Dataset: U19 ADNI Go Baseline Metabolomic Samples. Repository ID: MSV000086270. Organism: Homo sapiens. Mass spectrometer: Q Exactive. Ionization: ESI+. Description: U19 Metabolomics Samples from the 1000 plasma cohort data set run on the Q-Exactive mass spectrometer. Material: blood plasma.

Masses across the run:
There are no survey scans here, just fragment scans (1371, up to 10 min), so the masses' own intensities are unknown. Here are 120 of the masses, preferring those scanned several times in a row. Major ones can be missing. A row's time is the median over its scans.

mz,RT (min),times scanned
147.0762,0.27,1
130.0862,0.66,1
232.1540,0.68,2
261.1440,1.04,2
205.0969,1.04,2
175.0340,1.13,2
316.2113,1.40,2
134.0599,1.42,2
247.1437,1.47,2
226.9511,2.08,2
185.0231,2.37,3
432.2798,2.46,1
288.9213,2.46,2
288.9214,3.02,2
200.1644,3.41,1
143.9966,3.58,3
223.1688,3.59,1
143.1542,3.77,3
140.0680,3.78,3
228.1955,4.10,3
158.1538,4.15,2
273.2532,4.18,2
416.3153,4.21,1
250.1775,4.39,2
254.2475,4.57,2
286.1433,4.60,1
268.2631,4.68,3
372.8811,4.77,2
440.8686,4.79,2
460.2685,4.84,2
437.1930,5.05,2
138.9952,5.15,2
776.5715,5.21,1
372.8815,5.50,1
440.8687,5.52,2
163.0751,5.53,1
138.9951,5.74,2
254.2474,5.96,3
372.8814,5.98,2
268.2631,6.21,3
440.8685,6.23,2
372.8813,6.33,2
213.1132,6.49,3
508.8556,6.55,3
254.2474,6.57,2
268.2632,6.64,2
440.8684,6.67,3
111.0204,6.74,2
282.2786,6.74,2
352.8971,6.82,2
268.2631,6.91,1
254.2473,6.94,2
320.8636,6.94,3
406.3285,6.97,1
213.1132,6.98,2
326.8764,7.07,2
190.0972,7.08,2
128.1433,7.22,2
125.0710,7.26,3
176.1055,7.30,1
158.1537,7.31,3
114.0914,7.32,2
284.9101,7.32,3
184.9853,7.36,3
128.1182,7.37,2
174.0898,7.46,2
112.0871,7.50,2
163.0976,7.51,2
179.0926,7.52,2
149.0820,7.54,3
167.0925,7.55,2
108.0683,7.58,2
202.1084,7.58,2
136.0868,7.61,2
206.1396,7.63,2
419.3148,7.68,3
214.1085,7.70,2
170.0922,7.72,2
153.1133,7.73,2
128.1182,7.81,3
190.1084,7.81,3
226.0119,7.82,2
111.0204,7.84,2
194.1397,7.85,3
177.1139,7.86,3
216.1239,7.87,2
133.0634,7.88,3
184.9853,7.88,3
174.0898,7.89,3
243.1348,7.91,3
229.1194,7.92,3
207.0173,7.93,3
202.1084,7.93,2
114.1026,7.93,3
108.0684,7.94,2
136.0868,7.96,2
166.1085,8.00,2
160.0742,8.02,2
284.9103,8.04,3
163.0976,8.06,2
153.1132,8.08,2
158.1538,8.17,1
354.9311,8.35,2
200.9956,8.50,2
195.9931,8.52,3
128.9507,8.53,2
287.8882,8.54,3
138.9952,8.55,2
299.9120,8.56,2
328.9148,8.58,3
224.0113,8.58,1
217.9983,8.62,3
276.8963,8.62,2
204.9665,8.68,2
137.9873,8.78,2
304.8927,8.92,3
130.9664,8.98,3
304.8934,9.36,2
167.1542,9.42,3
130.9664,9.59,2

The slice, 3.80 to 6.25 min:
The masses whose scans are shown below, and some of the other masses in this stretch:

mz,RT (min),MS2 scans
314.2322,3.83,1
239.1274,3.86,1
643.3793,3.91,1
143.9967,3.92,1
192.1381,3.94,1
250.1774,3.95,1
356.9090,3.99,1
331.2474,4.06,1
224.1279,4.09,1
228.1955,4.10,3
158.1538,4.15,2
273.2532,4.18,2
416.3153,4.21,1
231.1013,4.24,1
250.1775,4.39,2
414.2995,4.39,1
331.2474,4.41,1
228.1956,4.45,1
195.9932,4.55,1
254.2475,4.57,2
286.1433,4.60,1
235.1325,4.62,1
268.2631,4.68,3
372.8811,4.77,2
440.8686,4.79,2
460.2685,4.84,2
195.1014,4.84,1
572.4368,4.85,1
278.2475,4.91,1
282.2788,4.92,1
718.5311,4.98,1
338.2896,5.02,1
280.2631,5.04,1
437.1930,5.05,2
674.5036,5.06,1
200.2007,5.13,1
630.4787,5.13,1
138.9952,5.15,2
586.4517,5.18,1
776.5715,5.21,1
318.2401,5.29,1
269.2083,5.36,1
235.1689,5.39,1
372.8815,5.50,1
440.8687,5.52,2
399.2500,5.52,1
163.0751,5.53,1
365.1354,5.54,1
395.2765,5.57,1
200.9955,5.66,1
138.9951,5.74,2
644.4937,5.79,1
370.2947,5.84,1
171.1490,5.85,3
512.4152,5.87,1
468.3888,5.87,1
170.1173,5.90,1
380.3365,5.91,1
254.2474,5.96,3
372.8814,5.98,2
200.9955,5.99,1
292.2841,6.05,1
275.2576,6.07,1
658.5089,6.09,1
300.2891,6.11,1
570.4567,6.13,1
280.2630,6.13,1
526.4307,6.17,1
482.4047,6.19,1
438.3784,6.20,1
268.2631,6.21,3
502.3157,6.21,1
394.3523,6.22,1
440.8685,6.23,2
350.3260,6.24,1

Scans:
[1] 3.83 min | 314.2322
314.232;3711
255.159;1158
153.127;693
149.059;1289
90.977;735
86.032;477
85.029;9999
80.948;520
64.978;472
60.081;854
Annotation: acylcarnitine; CAR 10:1; C17H31NO4; [M+H]+.
Fragment ions:
- m/z 60.081 C3H10N+
- m/z 85.029 C4H5O2+
- m/z 149.059 C9H9O2+
- m/z 153.127 C10H17O+
- m/z 255.159 C14H23O4+ loss of C3H9N
- m/z 314.232 precursor

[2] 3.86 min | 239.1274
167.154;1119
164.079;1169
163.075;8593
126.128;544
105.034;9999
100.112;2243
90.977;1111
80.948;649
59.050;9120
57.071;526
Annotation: Ion C13H19O4+, likely [M+H]+ of C13H18O4; structure open. Confidence 0.99. Likely class: Benzene and substituted derivatives.
Fragment ions:
- m/z 57.071 C4H9+
- m/z 59.050 C3H7O+
- m/z 105.034 C7H5O+
- m/z 163.075 C10H11O2+ loss of C3H8O2
Possible structures for C13H18O4 [M+H]+ (probability):
- 1-(1-hydroxypropan-2-yloxy)propan-2-yl benzoate, CC(CO)OCC(C)OC(=O)c1ccccc1 (0.05)
- 3-(3-hydroxypropoxy)propyl benzoate, O=C(OCCCOCCCO)c1ccccc1 (0.04)
- 1-(2-hydroxypropoxy)propan-2-yl benzoate, CC(O)COCC(C)OC(=O)c1ccccc1 (0.03)
- other (0.88)

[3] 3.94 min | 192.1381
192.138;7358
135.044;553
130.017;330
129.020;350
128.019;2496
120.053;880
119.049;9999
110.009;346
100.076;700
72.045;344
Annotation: The ion is C12H18NO+. Confidence 1.00. Likely class: Benzene and substituted derivatives.
Fragment ions:
- m/z 100.076 C5H10NO+ loss of C7H8
- m/z 119.049 C8H7O+ loss of C4H11N
- m/z 192.138 precursor

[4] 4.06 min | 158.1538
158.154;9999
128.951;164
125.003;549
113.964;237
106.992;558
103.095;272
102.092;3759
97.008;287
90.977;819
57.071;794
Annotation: The ion is C9H20NO+. Confidence 1.00.
Fragment ions:
- m/z 57.071 C4H9+
- m/z 102.092 C5H12NO+ loss of C4H8
- m/z 158.154 precursor

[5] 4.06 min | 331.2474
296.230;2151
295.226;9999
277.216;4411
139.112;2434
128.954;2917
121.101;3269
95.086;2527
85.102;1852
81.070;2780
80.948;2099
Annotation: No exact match. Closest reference: FA 18:1;O2 ([M+H]+ 315.2530), shifted by +15.9949 (+O). Ion C18H35O5+, neutral C18H34O5. The scaffold is a hypothesis.
Fragment ions:
- m/z 81.070 C6H9+
- m/z 85.102 C6H13+
- m/z 95.086 C7H11+
- m/z 121.101 C9H13+
- m/z 139.112 C9H15O+
- m/z 277.216 C18H29O2+ loss of 3 H2O
- m/z 295.226 C18H31O3+ loss of 2 H2O

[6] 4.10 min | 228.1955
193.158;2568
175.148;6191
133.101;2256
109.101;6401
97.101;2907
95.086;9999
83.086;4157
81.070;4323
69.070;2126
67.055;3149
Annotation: The ion is C13H26NO2+. Confidence 1.00. Likely class: Fatty Acyls.
Fragment ions:
- m/z 67.055 C5H7+
- m/z 69.070 C5H9+
- m/z 81.070 C6H9+
- m/z 83.086 C6H11+
- m/z 95.086 C7H11+
- m/z 97.101 C7H13+
- m/z 109.101 C8H13+
- m/z 133.101 C10H13+
- m/z 175.148 C13H19+ loss of 2 H2O + NH3
- m/z 193.158 C13H21O+ loss of H2O + NH3

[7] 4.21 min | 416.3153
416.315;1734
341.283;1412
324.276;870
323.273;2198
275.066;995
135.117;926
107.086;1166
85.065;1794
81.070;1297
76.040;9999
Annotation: The ion is C26H42NO3+. Confidence 1.00. Likely class: Steroids and steroid derivatives.
Fragment ions:
- m/z 76.040 C2H6NO2+
- m/z 81.070 C6H9+
- m/z 85.065 C5H9O+
- m/z 107.086 C8H11+
- m/z 135.117 C10H15+
- m/z 323.273 C24H35+ loss of C2H7NO3
- m/z 341.283 C24H37O+ loss of C2H5NO2
- m/z 416.315 precursor

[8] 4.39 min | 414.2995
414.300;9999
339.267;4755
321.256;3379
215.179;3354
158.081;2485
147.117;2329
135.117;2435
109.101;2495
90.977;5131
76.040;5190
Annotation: [M+H-2H2O]+ of C26H43NO5: glycodeoxycholic acid, CC(CCC(=O)NCC(=O)O)C1CCC2C3CCC4CC(O)CCC4(C)C3CC(O)C12C, or an isomer much like it. Confidence 0.93. Likely class: Steroids and steroid derivatives.
Fragment ions:
- m/z 76.040 C2H6NO2+
- m/z 109.101 C8H13+
- m/z 135.117 C10H15+
- m/z 147.117 C11H15+
- m/z 158.081 C7H12NO3+
- m/z 215.179 C16H23+
- m/z 414.300 precursor
Possible structures for C26H43NO5 [M+H-2H2O]+ (probability):
- glycodeoxycholic acid, CC(CCC(=O)NCC(=O)O)C1CCC2C3CCC4CC(O)CCC4(C)C3CC(O)C12C (0.48)
- other (0.52)

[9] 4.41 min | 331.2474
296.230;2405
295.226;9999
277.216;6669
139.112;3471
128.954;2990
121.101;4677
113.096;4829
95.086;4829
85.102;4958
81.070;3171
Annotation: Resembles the [M+H]+ spectrum of FA 18:1;O2 (m/z 315.2530); the precursor differs by +O. Likely C18H34O5, observed as [M+H]+. Treat the relationship as a lead only.
Fragment ions:
- m/z 81.070 C6H9+
- m/z 85.102 C6H13+
- m/z 95.086 C7H11+
- m/z 113.096 C7H13O+
- m/z 121.101 C9H13+
- m/z 139.112 C9H15O+
- m/z 277.216 C18H29O2+ loss of 3 H2O
- m/z 295.226 C18H31O3+ loss of 2 H2O

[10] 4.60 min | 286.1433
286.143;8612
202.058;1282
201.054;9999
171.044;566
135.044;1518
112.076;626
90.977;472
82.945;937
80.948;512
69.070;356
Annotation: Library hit: Piperine; C17H19NO3; [M+H]+; C(=O)(C=CC=Cc1ccc2c(c1)OCO2)N1CCCCC1.
Fragment ions:
- m/z 112.076 C6H10NO+ (*C(=O)N1CCCCC1)
- m/z 135.044 C8H7O2+
- m/z 171.044 C11H7O2+
- m/z 201.054 C12H9O3+ (*C(=O)C=CC=Cc1ccc2c(c1)OCO2)
- m/z 286.143 precursor

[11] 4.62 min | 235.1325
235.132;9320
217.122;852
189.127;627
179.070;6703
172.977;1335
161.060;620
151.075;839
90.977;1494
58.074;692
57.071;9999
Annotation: Ion C14H19O3+, likely [M+H]+ of C14H18O3; structure open. Confidence 0.94.
Fragment ions:
- m/z 57.071 C4H9+
- m/z 151.075 C9H11O2+ loss of C5H8O
- m/z 161.060 C10H9O2+ loss of C4H10O
- m/z 179.070 C10H11O3+ loss of C4H8
- m/z 189.127 C13H17O+ loss of CH2O2
- m/z 217.122 C14H17O2+ loss of H2O
- m/z 235.132 precursor
Possible structures for C14H18O3 [M+H]+ (probability):
- 7-tert-butyl-5,8-dihydroxy-3,4-dihydro-2H-naphthalen-1-one, CC(C)(C)c1cc(O)c2c(c1O)C(=O)CCC2 (0.09)
- 1-(3-acetyl-5-tert-butyl-2-hydroxyphenyl)ethanone, CC(=O)c1cc(C(C)(C)C)cc(C(C)=O)c1O (0.04)
- CC(C)(C)c1cc(C(=O)O)c(O)c2c1CCC2 (0.04)
- other (0.83)

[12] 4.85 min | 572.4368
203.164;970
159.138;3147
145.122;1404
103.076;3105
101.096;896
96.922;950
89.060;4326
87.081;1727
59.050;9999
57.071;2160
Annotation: Ion C28H62NO10+, likely [M+NH4]+ of C28H58O10; structure open. Confidence 0.95. Likely class: Organooxygen compounds.
Fragment ions:
- m/z 57.071 C4H9+
- m/z 59.050 C3H7O+
- m/z 87.081 C5H11O+
- m/z 89.060 C4H9O2+
- m/z 101.096 C6H13O+
- m/z 103.076 C5H11O2+
- m/z 145.122 C8H17O2+
- m/z 159.138 C9H19O2+
- m/z 203.164 C11H23O3+

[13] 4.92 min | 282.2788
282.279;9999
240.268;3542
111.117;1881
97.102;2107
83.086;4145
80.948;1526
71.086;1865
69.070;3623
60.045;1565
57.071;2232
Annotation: The ion is C18H36NO+. Confidence 1.00.
Fragment ions:
- m/z 57.071 C4H9+
- m/z 60.045 C2H6NO+
- m/z 69.070 C5H9+
- m/z 71.086 C5H11+
- m/z 83.086 C6H11+
- m/z 97.102 C7H13+
- m/z 111.117 C8H15+
- m/z 240.268 C16H34N+ loss of C2H2O
- m/z 282.279 precursor
Possible structures (probability):
- N-[(E)-hexadec-2-enyl]acetamide, CCCCCCCCCCCCCC=CCNC(C)=O as [M+H]+ (0.44)
- N-[(2S,3R)-3-hydroxyhexadecan-2-yl]acetamide, CCCCCCCCCCCCCC(O)C(C)NC(C)=O as [M+H-H2O]+ (0.08)
- other (0.48)

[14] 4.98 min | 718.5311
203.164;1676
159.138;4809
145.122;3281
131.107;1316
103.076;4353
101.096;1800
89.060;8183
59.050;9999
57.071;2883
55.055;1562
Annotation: Ion C35H76NO13+, likely [M+NH4]+ of C35H72O13; structure open. Confidence 0.91. Likely class: Organooxygen compounds.
Fragment ions:
- m/z 55.055 C4H7+
- m/z 57.071 C4H9+
- m/z 59.050 C3H7O+
- m/z 89.060 C4H9O2+
- m/z 101.096 C6H13O+
- m/z 103.076 C5H11O2+
- m/z 131.107 C7H15O2+
- m/z 145.122 C8H17O2+
- m/z 159.138 C9H19O2+
- m/z 203.164 C11H23O3+

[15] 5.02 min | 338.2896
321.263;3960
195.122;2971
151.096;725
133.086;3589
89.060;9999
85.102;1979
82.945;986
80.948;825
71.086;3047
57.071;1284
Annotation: Ion C17H40NO5+, likely [M+NH4]+ of C17H36O5; structure open. Confidence 0.99. Likely class: Organooxygen compounds.
Fragment ions:
- m/z 57.071 C4H9+
- m/z 71.086 C5H11+
- m/z 85.102 C6H13+
- m/z 151.096 C6H15O4+
- m/z 195.122 C8H19O5+
- m/z 321.263 C17H37O5+ loss of NH3
Possible structures for C17H36O5 [M+NH4]+ (probability):
- 2-[2-[2-(2-nonoxyethoxy)ethoxy]ethoxy]ethanol, CCCCCCCCCOCCOCCOCCOCCO (0.29)
- 2-[2-[2-[2-(7-methyloctoxy)ethoxy]ethoxy]ethoxy]ethanol, CC(C)CCCCCCOCCOCCOCCOCCO (0.18)
- 2-[2-[2-[2-(6-methyloctoxy)ethoxy]ethoxy]ethoxy]ethanol, CCC(C)CCCCCOCCOCCOCCOCCO (0.09)
- other (0.44)

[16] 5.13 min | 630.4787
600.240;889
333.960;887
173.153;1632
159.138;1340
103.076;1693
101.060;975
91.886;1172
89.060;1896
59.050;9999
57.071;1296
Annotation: Ion C31H68NO11+, likely [M+NH4]+ of C31H64O11; structure open. Confidence 0.91. Likely class: Organooxygen compounds.
Fragment ions:
- m/z 57.071 C4H9+
- m/z 59.050 C3H7O+
- m/z 89.060 C4H9O2+
- m/z 101.060 C5H9O2+
- m/z 103.076 C5H11O2+
- m/z 159.138 C9H19O2+
- m/z 173.153 C10H21O2+

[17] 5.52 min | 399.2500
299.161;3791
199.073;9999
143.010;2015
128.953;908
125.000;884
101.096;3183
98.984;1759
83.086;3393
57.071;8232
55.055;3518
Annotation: C18H39O7P, seen as [M+H]+; assigned to Tri(butoxyethyl)phosphate, CCCCOCCOP(=O)(OCCOCCCC)OCCOCCCC. Confidence 0.96. Likely class: Organic phosphoric acids and derivatives.
Fragment ions:
- m/z 55.055 C4H7+
- m/z 57.071 C4H9+ (*CCCC)
- m/z 83.086 C6H11+
- m/z 98.984 H4O4P+
- m/z 101.096 C6H13O+ (*CCOCCCC)
- m/z 125.000 C2H6O4P+
- m/z 143.010 C2H8O5P+
- m/z 199.073 C6H16O5P+
- m/z 299.161 C12H28O6P+ (*OP(=O)(OCCOCCCC)OCCOCCCC)
Possible structures for C18H39O7P [M+H]+ (probability):
- Tri(butoxyethyl)phosphate, CCCCOCCOP(=O)(OCCOCCCC)OCCOCCCC (0.96)
- other (0.04)

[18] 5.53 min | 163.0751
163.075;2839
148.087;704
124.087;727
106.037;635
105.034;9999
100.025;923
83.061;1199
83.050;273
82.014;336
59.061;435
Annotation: The ion is C10H11O2+. Possibly formed in the source. Confidence 0.99.
Fragment ions:
- m/z 105.034 C7H5O+ loss of C3H6O
- m/z 163.075 precursor

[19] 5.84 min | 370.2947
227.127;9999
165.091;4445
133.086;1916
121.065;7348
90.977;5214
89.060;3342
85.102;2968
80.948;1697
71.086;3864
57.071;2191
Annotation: Ion C21H40NO4+, likely [M+NH4]+ of C21H36O4; structure open. Confidence 0.97. Likely class: Phenol ethers.
Fragment ions:
- m/z 57.071 C4H9+
- m/z 71.086 C5H11+
- m/z 85.102 C6H13+
- m/z 121.065 C8H9O+
- m/z 165.091 C10H13O2+
- m/z 227.127 C12H19O4+

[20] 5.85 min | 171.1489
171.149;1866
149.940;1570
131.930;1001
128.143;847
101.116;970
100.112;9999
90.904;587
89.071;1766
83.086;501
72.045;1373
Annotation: Ion C9H19N2O+, likely [M+H]+ of C9H18N2O; structure open. Confidence 0.90.
Fragment ions:
- m/z 72.045 C3H6NO+ loss of C6H13N
- m/z 83.086 C6H11+ loss of C3H8N2O
- m/z 89.071 C3H9N2O+ loss of C6H10
- m/z 100.112 C6H14N+ loss of C3H5NO
- m/z 128.143 C8H18N+ loss of HNCO
- m/z 171.149 precursor
Possible structures for C9H18N2O [M+H]+ (probability):
- 2-amino-N-cyclohexylpropanamide, CC(N)C(=O)NC1CCCCC1 (0.21)
- other (0.79)

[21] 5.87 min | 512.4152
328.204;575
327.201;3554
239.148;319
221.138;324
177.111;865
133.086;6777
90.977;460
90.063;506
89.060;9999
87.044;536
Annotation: Ion C26H58NO8+, likely [M+NH4]+ of C26H54O8; structure open. Confidence 0.95. Likely class: Organooxygen compounds.
Fragment ions:
- m/z 87.044 C4H7O2+
- m/z 89.060 C4H9O2+
- m/z 133.086 C6H13O3+
- m/z 177.111 C8H17O4+

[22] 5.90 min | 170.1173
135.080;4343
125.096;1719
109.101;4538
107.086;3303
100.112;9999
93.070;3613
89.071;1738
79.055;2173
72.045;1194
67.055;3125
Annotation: Tentative composition C9H16NO2+. Confidence 0.87.
Fragment ions:
- m/z 67.055 C5H7+
- m/z 72.045 C3H6NO+ loss of C6H10O
- m/z 79.055 C6H7+ loss of C3H9NO2
- m/z 93.070 C7H9+ loss of C2H7NO2
- m/z 100.112 C6H14N+ loss of C3H2O2
- m/z 107.086 C8H11+ loss of CH5NO2
- m/z 109.101 C8H13+ loss of CH3NO2
- m/z 125.096 C8H13O+ loss of CH3NO
- m/z 135.080 C9H11O+ loss of H2O + NH3

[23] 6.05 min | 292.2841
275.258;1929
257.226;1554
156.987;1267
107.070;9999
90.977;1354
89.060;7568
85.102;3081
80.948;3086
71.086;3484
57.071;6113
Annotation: [M+NH4]+ of C16H34O3; a weak lead is 2-(2-dodecoxyethoxy)ethanol, CCCCCCCCCCCCOCCOCCO or something close to it. Confidence 0.58.
Fragment ions:
- m/z 57.071 C4H9+
- m/z 71.086 C5H11+
- m/z 85.102 C6H13+
- m/z 107.070 C4H11O3+
- m/z 275.258 C16H35O3+ loss of NH3

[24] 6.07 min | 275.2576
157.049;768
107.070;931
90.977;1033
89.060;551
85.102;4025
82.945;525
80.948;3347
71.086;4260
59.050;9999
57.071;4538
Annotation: Appears at about the same time as scan 23, and the two masses fit one molecule, C16H34O3, as [M+NH4]+ there and [M+H]+ here. That would make the ion C16H35O3+.
Fragment ions:
- m/z 57.071 C4H9+
- m/z 59.050 C3H7O+
- m/z 71.086 C5H11+
- m/z 85.102 C6H13+
- m/z 107.070 C4H11O3+
Possible structures for C16H34O3 [M+H]+ (probability):
- 1-(1-decoxypropan-2-yloxy)propan-2-ol, CCCCCCCCCCOCC(C)OCC(C)O (0.36)
- 2-(2-dodecoxyethoxy)ethanol, CCCCCCCCCCCCOCCOCCO (0.08)
- 2-(2-decoxypropoxy)propan-1-ol, CCCCCCCCCCOC(C)COC(C)CO (0.04)
- other (0.52)

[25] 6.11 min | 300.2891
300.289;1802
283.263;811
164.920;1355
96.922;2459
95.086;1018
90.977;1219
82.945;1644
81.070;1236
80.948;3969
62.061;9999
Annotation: Level 3: NAE 16:0 | C18H37NO2 | [M+H]+.
Fragment ions:
- m/z 62.061 C2H8NO+
- m/z 81.070 C6H9+
- m/z 95.086 C7H11+
- m/z 283.263 C18H35O2+ loss of NH3
- m/z 300.289 precursor

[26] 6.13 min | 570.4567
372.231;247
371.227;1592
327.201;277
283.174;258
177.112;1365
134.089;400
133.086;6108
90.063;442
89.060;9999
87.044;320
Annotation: Ion C29H64NO9+, likely [M+NH4]+ of C29H60O9; structure open. Confidence 0.96. Likely class: Organooxygen compounds.
Fragment ions:
- m/z 89.060 C4H9O2+
- m/z 133.086 C6H13O3+
- m/z 177.112 C8H17O4+
- m/z 371.227 C16H35O9+
Possible structures for C29H60O9 [M+NH4]+ (probability):
- CCCCCCCCCCCC(C)OCCOCCOCCOCCOCCOCCOCCOCCO (0.26)
- CCCCCCCCCCCCCOCCOCCOCCOCCOCCOCCOCCOCCO (0.14)
- CCCCCCCCCCC(CC)OCCOCCOCCOCCOCCOCCOCCOCCO (in silico) (0.04)
- CCCCCCC(CCCCCC)OCCOCCOCCOCCOCCOCCOCCOCCO (in silico) (0.03)
- other (0.53)

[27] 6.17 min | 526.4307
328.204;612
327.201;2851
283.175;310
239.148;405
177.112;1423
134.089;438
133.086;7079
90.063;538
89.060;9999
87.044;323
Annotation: Ion C27H60NO8+, likely [M+NH4]+ of C27H56O8; structure open. Confidence 0.99. Likely class: Organooxygen compounds.
Fragment ions:
- m/z 239.148 C10H23O6+
- m/z 327.201 C14H31O8+
Possible structures for C27H56O8 [M+NH4]+ (probability):
- CCCCCCCCCCCCCOCCOCCOCCOCCOCCOCCOCCO (0.19)
- CCCCCCCCCCCC(C)OCCOCCOCCOCCOCCOCCOCCO (in silico) (0.10)
- other (0.71)

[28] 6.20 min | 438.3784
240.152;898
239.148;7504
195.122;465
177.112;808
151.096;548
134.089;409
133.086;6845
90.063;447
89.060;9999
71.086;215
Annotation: Ion C23H52NO6+, likely [M+NH4]+ of C23H48O6; structure open. Confidence 0.90. Likely class: Organooxygen compounds.
Fragment ions:
- m/z 151.096 C6H15O4+
- m/z 195.122 C8H19O5+
- m/z 239.148 C10H23O6+
Possible structures for C23H48O6 [M+NH4]+ (probability):
- 2-[2-[2-[2-(2-tridecoxyethoxy)ethoxy]ethoxy]ethoxy]ethanol, CCCCCCCCCCCCCOCCOCCOCCOCCOCCO (0.13)
- CCCCCCCCCCCC(C)OCCOCCOCCOCCOCCO (in silico) (0.08)
- CCCCCCCC(CCCCC)OCCOCCOCCOCCOCCO (0.03)
- other (0.76)

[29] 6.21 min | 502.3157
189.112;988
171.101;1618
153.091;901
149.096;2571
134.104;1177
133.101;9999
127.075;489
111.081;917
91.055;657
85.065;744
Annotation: C29H40O6, [M+NH4]+: CCCc1ccc(C2OC(C(O)CO)C3OC(c4ccc(CCC)cc4)OC(CCC)C3O2)cc1 or an isomer (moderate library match).
Fragment ions:
- m/z 85.065 C5H9O+
- m/z 91.055 C7H7+
- m/z 133.101 C10H13+
- m/z 149.096 C10H13O+
- m/z 153.091 C9H13O2+
- m/z 171.101 C9H15O3+
- m/z 189.112 C9H17O4+

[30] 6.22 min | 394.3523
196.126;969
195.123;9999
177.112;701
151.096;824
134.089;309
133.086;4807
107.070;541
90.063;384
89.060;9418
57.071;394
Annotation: Ion C21H48NO5+, likely [M+NH4]+ of C21H44O5; structure open. Confidence 0.98. Likely class: Organooxygen compounds.
Fragment ions:
- m/z 107.070 C4H11O3+
- m/z 151.096 C6H15O4+
- m/z 195.123 C8H19O5+
Possible structures for C21H44O5 [M+NH4]+ (probability):
- 2-[2-[2-(2-tridecoxyethoxy)ethoxy]ethoxy]ethanol, CCCCCCCCCCCCCOCCOCCOCCOCCO (0.13)
- 2-[2-[2-(2-tridecan-7-yloxyethoxy)ethoxy]ethoxy]ethanol, CCCCCCC(CCCCCC)OCCOCCOCCOCCO (0.06)
- CCCCCCCCCCCC(C)OCCOCCOCCOCCO (in silico) (0.04)
- other (0.77)

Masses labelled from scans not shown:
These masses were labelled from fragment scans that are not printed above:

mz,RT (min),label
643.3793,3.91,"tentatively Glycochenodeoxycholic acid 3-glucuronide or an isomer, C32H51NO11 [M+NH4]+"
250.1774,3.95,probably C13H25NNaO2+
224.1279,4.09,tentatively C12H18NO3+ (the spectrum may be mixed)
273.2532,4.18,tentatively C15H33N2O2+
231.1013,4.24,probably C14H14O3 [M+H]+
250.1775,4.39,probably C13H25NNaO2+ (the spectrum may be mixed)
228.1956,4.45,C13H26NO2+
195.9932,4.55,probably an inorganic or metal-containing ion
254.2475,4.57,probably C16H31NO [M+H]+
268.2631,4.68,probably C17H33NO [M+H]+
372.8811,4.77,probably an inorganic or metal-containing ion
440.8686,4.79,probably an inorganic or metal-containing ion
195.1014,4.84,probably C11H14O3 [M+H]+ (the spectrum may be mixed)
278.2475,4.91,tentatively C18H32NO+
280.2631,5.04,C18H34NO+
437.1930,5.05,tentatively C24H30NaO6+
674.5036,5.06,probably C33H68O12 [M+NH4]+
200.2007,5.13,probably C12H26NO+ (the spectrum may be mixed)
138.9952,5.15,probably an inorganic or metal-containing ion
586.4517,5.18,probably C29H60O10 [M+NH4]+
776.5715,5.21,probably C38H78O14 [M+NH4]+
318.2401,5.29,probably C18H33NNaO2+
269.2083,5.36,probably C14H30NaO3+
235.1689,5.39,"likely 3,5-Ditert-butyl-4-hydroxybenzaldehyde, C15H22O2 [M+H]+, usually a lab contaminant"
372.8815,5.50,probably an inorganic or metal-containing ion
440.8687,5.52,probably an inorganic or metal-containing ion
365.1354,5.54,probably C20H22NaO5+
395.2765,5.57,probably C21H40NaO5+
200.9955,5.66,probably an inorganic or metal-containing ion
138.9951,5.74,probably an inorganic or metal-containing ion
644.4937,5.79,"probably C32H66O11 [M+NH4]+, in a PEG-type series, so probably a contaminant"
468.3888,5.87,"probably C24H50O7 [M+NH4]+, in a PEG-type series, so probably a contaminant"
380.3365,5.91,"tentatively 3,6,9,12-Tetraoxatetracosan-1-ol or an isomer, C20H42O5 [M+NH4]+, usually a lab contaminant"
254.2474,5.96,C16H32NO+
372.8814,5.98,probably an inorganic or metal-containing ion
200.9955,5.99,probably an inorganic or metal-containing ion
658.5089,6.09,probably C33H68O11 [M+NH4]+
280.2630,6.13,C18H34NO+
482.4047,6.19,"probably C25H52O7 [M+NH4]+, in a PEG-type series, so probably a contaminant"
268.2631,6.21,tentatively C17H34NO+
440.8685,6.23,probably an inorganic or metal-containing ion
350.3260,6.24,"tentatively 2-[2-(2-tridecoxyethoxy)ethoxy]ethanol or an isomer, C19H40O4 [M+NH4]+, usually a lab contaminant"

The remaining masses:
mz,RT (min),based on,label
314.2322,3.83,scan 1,"CAR 10:1, C17H31NO4 [M+H]+"
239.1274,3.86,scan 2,probably C13H18O4 [M+H]+
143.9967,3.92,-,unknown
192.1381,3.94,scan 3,C12H18NO+
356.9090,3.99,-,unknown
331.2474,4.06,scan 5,probably C18H34O5 [M+H]+
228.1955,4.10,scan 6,C13H26NO2+
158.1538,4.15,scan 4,C9H20NO+
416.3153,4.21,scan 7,C26H42NO3+
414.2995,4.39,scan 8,"glycodeoxycholic acid or an isomer, C26H43NO5 [M+H-2H2O]+"
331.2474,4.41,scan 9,probably C18H34O5 [M+H]+
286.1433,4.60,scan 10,"putatively Piperine, C17H19NO3 [M+H]+"
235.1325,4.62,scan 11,probably C14H18O3 [M+H]+
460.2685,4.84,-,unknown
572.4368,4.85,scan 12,probably C28H58O10 [M+NH4]+
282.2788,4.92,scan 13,C18H36NO+
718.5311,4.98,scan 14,probably C35H72O13 [M+NH4]+
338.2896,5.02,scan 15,probably C17H36O5 [M+NH4]+
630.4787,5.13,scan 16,probably C31H64O11 [M+NH4]+
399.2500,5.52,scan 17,"Tri(butoxyethyl)phosphate, C18H39O7P [M+H]+, usually a lab contaminant"
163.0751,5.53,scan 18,C10H11O2+
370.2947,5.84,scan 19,probably C21H36O4 [M+NH4]+
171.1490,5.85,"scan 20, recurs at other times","probably C9H18N2O [M+H]+ (perhaps background, or a peak's tail)"
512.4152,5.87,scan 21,"probably C26H54O8 [M+NH4]+, in a PEG-type series, so probably a contaminant"
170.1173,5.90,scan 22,tentatively C9H16NO2+
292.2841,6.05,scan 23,"tentatively 2-(2-dodecoxyethoxy)ethanol or an isomer, C16H34O3 [M+NH4]+, usually a lab contaminant"
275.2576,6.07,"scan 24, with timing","probably [M+H]+ of the molecule that gives 292.2841 (tentatively 2-(2-dodecoxyethoxy)ethanol or an isomer), usually a lab contaminant"
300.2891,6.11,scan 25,"NAE 16:0, C18H37NO2 [M+H]+"
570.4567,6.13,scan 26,"probably C29H60O9 [M+NH4]+, in a PEG-type series, so probably a contaminant"
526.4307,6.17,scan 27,"probably C27H56O8 [M+NH4]+, in a PEG-type series, so probably a contaminant"
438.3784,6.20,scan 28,"probably C23H48O6 [M+NH4]+, in a PEG-type series, so probably a contaminant"
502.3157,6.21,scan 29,"tentatively CCCc1ccc(C2OC(C(O)CO)C3OC(c4ccc(CCC)cc4)OC(CCC)C3O2)cc1 or an isomer, C29H40O6 [M+NH4]+"
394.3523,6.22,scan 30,"probably C21H44O5 [M+NH4]+, in a PEG-type series, so probably a contaminant"

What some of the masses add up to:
- At 6.05 min, 2 masses probably come from one molecule, tentatively 2-(2-dodecoxyethoxy)ethanol or an isomer (C16H34O3), usually a lab contaminant: 292.2841 [M+NH4]+ and 275.2576 [M+H]+.